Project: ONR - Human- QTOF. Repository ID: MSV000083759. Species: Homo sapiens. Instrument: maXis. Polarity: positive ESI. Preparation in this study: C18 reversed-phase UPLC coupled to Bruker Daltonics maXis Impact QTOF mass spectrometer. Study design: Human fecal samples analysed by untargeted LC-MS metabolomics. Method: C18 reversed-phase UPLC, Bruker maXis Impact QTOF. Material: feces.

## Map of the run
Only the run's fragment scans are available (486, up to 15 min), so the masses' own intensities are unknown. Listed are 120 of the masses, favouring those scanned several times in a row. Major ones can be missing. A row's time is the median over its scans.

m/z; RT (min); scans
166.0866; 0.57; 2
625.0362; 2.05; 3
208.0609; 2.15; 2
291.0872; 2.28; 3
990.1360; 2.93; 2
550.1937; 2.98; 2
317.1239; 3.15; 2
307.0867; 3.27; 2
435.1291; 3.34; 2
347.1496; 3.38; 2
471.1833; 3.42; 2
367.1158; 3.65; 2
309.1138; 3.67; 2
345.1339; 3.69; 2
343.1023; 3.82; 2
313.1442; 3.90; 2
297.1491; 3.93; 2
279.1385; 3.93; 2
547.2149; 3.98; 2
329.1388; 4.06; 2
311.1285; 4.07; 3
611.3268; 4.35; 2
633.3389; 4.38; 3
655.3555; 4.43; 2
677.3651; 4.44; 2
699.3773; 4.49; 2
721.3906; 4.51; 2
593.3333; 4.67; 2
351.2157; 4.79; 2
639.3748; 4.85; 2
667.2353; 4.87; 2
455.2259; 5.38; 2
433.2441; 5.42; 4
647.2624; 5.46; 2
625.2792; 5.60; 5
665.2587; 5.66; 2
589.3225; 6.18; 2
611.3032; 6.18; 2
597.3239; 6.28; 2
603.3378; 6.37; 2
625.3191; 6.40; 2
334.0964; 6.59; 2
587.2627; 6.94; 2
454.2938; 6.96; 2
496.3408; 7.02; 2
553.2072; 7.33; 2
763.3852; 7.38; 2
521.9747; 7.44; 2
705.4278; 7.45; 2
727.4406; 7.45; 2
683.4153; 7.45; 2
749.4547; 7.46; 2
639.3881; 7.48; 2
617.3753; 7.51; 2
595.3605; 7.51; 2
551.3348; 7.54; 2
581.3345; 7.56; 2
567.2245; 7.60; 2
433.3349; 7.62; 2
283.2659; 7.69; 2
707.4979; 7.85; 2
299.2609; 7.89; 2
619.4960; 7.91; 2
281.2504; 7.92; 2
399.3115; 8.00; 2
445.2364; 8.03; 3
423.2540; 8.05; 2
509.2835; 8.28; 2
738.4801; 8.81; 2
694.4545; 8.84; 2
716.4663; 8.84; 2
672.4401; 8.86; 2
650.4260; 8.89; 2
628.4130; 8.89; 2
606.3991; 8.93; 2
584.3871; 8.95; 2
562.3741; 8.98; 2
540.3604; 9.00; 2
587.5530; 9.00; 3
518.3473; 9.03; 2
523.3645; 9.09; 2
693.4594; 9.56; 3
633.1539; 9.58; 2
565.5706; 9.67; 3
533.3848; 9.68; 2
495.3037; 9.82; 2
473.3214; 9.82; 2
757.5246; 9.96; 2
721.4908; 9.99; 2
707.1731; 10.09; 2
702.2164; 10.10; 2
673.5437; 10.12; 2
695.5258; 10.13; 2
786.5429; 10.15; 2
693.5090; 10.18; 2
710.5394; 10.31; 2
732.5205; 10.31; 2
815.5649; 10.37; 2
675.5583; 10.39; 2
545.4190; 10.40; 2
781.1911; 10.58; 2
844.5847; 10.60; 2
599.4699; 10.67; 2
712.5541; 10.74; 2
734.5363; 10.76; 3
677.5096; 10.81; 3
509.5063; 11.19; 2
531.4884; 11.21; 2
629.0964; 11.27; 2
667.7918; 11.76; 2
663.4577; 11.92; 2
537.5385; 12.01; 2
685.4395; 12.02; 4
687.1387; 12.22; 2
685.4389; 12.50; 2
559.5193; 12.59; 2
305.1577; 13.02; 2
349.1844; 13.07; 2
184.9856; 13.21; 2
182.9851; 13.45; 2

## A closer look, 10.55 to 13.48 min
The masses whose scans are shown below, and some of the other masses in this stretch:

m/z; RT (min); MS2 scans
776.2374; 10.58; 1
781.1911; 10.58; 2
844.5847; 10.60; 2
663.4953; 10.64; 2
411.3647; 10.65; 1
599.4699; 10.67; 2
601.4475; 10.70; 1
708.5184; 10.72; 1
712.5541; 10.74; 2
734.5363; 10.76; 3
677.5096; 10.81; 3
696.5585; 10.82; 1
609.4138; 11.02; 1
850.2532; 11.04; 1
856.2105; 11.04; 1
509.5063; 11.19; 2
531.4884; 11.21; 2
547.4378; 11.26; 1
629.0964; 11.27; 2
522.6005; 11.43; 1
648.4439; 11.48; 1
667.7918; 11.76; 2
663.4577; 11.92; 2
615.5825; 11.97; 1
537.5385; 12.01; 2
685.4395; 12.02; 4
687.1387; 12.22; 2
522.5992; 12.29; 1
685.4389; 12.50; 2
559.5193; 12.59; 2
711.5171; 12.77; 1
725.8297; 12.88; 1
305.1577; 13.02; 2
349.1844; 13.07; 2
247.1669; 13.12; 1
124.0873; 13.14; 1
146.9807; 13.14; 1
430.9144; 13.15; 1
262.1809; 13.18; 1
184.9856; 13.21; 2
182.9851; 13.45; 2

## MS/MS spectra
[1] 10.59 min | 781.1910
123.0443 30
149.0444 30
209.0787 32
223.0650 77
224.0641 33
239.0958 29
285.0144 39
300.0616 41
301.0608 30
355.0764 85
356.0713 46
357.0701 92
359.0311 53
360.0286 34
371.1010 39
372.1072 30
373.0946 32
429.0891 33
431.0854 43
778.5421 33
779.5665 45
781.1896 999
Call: Likely siloxane background ion. A better scan would help confirm this. (p = 0.93)

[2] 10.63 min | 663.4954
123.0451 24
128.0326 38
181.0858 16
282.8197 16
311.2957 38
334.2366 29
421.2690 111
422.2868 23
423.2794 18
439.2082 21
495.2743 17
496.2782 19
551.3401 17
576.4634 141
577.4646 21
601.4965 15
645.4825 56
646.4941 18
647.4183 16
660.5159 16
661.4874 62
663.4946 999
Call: [M+Na]+ of C36H68N2O7; a weak lead is Topostin D (D640), CCCCCCCCCCCCCC(CC(=O)NCC(=O)NC(CO)C(=O)O)OC(=O)CCCCCCCCCCCC(C)C or something close to it. (p = 0.52). Likely class: Carboxylic acids and derivatives. A better scan would help confirm this.
Peak formulas, by exact mass:
- m/z 123.0451 C7H7O2+
- m/z 128.0326 C3H7NNaO3+
- m/z 181.0858 C10H13O3+
- m/z 311.2957 C20H39O2+
- m/z 334.2366 C18H33NNaO3+
- m/z 421.2690 C21H38N2NaO5+
- m/z 422.2868 C22H41NNaO5+
- m/z 576.4634 C35H62NO5+
- m/z 645.4825 C36H66N2NaO6+ loss of H2O

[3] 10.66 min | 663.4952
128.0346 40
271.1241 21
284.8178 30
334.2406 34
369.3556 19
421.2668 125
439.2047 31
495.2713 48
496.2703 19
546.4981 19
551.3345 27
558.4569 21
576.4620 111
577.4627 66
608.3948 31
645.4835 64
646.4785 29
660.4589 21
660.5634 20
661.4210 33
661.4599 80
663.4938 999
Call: The ion is C36H68N2NaO7+. A better scan would help confirm this.

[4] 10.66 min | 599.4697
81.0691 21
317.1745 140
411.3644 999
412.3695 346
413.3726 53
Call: Likely formula C38H62O5 ([M+H]+, ion C38H63O5+). (p = 0.74).
Structure candidates for C38H62O5 [M+H]+, most likely first:
- CCC(CCC(C)C1CCC2C3C(=O)C=C4CC(OC(=O)CCCCCCCC(=O)O)CCC4(C)C3CCC12C)C(C)C (in silico): 0.15
- something else: 0.85
Peak formulas, by exact mass:
- m/z 317.1745 C19H25O4+
- m/z 411.3644 C29H47O+

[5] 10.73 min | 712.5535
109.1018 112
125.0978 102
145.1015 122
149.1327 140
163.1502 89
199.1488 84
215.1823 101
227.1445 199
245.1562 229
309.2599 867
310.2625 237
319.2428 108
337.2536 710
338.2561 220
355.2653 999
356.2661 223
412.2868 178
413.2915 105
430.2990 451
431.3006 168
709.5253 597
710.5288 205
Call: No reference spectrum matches. Formula: undetermined. Fragments with one fitting formula: 149.1327 C11H17+, 145.1015 C11H13+, 109.1018 C8H13+.

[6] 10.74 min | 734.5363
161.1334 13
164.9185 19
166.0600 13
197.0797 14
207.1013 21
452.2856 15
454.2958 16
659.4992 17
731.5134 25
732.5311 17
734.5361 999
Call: Tentative composition C44H73NNaO6+. Another ion of the same compound would help confirm this.

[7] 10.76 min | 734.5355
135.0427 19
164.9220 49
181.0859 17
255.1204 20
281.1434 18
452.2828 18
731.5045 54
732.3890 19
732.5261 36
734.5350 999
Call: The ion is C44H73NNaO6+. Another ion of the same compound would help confirm this.

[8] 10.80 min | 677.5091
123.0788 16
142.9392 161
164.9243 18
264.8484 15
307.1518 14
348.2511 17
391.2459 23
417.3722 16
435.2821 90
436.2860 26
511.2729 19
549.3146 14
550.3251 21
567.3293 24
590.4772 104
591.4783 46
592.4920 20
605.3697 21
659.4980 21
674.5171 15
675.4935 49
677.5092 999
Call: The ion is C37H70N2NaO7+.

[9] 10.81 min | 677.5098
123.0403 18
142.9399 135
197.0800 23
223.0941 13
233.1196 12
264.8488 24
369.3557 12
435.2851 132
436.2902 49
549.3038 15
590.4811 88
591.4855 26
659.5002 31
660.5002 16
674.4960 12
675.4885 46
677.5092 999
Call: The ion is C37H70N2NaO7+. (p = 1.00). Likely class: Carboxylic acids and derivatives.
Peak formulas, by exact mass:
- m/z 123.0403 C2H7N2O4+
- m/z 223.0941 C10H16NaO4+
- m/z 435.2851 C22H40N2NaO5+
- m/z 590.4811 C36H64NO5+
- m/z 659.5002 C37H68N2NaO6+ loss of H2O
- m/z 677.5092 precursor

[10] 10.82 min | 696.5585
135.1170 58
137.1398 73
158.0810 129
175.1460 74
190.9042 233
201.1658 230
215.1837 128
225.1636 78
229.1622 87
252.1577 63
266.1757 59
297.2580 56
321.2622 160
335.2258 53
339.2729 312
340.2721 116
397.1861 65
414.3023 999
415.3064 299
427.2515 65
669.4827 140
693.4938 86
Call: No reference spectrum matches. Formula: undetermined. Fragments with one fitting formula: 135.1170 C10H15+.

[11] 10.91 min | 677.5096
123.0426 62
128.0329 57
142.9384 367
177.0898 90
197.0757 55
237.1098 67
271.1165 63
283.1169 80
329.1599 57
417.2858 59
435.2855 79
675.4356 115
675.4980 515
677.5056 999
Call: The ion is C37H70N2NaO7+. A better scan would help confirm this.

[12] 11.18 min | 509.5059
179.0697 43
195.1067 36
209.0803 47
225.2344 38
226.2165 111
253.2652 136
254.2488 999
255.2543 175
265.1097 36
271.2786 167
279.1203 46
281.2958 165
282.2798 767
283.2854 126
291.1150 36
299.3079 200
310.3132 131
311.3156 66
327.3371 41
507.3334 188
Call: [M+H]+ of C32H64N2O2; a weak lead is N-[2-(tetradecanoylamino)ethyl]hexadecanamide, CCCCCCCCCCCCCCCC(=O)NCCNC(=O)CCCCCCCCCCCCC or something close to it. A better scan would help confirm this. (p = 0.60).
Peak formulas, by exact mass:
- m/z 226.2165 C14H28NO+
- m/z 253.2652 C16H33N2+
- m/z 254.2488 C16H32NO+
- m/z 281.2958 C18H37N2+
- m/z 282.2798 C18H36NO+
- m/z 327.3371 C20H43N2O+

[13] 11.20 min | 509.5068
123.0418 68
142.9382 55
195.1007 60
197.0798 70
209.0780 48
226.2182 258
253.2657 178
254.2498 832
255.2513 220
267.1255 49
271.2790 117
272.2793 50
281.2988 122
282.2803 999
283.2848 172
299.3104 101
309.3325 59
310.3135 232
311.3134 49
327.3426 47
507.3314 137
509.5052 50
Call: Tentative composition C32H65N2O2+. A better scan would help confirm this.

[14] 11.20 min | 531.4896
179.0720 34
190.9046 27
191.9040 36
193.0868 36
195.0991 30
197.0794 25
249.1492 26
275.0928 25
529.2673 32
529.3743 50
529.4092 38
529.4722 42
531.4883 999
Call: Comes out with scan 12, and together they fit one molecule, C32H64N2O2, as [M+H]+ there and [M+Na]+ here. The ion is then C32H64N2NaO2+.

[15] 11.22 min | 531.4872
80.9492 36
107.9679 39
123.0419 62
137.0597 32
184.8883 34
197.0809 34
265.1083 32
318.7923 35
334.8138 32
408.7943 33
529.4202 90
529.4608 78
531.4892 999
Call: Appears at about the same time as scan 12, and together they fit one molecule, C32H64N2O2, as [M+H]+ there and [M+Na]+ here. The ion is then C32H64N2NaO2+.

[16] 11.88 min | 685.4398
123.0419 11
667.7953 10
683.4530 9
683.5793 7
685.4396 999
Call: Tentative composition C42H63NaO4P+. Another ion of the same compound would help confirm this.

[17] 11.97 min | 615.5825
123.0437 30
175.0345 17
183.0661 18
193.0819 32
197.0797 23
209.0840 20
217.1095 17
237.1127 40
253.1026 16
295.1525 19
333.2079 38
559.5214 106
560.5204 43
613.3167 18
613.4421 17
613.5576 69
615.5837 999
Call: Likely inorganic or metal-containing ion. A better scan would help confirm this. (p = 0.78)

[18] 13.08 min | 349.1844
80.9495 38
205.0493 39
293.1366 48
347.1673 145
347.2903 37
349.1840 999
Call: Tentative composition C14H30NaO8+.

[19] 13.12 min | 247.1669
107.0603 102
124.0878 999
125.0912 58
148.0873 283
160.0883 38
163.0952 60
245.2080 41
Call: Tentative composition C12H19N6+. (p = 0.74).
Peak formulas, by exact mass:
- m/z 107.0603 C6H7N2+
- m/z 124.0878 C6H10N3+
- m/z 148.0873 C8H10N3+ loss of C4H9N3

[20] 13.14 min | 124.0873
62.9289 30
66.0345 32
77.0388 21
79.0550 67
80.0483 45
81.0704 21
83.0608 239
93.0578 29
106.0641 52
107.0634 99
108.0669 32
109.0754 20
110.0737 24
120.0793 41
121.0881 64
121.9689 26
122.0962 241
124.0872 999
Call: The ion is C6H10N3+.

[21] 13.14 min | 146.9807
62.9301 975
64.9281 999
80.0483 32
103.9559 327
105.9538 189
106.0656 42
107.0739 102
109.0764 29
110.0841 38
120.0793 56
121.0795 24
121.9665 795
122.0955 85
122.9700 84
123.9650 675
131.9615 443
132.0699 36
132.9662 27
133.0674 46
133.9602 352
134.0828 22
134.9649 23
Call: Likely inorganic or metal-containing ion. (p = 0.80)

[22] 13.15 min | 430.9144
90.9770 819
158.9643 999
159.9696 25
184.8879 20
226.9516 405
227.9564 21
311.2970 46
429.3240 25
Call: Likely salt cluster ion. (p = 0.84)

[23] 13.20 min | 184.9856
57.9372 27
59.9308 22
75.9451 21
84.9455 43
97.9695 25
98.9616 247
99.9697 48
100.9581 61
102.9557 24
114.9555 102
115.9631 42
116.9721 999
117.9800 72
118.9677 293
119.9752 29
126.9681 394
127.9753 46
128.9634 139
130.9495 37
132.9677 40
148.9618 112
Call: Likely inorganic or metal-containing ion. (p = 0.80)

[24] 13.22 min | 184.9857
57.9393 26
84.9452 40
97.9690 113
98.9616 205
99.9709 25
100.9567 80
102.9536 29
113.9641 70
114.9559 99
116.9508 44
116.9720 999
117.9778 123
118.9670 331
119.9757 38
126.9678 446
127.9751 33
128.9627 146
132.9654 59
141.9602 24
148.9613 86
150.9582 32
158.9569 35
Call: Likely inorganic or metal-containing ion. (p = 0.80)

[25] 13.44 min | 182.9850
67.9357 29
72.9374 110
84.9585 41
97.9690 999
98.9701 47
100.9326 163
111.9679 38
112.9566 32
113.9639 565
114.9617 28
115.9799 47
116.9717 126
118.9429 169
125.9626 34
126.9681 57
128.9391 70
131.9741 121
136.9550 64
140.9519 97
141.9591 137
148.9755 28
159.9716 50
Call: Likely inorganic or metal-containing ion. (p = 0.80)

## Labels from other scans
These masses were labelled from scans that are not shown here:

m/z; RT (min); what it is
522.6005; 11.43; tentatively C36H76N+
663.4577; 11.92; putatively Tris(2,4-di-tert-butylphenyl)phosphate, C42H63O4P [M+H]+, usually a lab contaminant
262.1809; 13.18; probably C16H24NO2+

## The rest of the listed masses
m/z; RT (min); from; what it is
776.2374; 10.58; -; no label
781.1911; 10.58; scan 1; probably a siloxane background ion
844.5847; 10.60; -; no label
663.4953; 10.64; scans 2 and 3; tentatively Topostin D (D640) or an isomer, C36H68N2O7 [M+Na]+
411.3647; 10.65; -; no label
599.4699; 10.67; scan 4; probably C38H62O5 [M+H]+
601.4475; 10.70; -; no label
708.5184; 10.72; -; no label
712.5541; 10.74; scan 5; no label
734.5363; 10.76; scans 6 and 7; tentatively C44H73NNaO6+
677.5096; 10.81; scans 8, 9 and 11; probably C37H70N2NaO7+
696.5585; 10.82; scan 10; no label
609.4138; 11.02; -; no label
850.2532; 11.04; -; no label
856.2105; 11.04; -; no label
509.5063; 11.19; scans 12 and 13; tentatively N-[2-(tetradecanoylamino)ethyl]hexadecanamide or an isomer, C32H64N2O2 [M+H]+, usually a lab contaminant
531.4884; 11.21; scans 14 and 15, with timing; probably [M+Na]+ of the molecule that gives 509.5063 (C32H64N2O2), usually a lab contaminant
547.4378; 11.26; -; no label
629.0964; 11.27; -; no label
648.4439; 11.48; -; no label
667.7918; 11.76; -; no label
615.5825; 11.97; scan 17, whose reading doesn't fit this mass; no label
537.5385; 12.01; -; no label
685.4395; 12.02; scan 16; tentatively C42H63NaO4P+
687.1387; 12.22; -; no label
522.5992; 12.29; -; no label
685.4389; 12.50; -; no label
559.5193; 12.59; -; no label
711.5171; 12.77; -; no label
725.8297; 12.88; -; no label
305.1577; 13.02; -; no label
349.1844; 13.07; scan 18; tentatively C14H30NaO8+
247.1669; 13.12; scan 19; tentatively C12H19N6+
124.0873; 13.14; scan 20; probably C6H10N3+
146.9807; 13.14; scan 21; probably an inorganic or metal-containing ion
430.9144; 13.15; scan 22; probably a salt cluster ion
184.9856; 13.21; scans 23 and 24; probably an inorganic or metal-containing ion
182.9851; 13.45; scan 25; probably an inorganic or metal-containing ion

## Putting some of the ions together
- At 11.19 min, 2 masses probably come from one molecule, tentatively N-[2-(tetradecanoylamino)ethyl]hexadecanamide or an isomer (C32H64N2O2), usually a lab contaminant: 509.5063 [M+H]+ and 531.4884 [M+Na]+.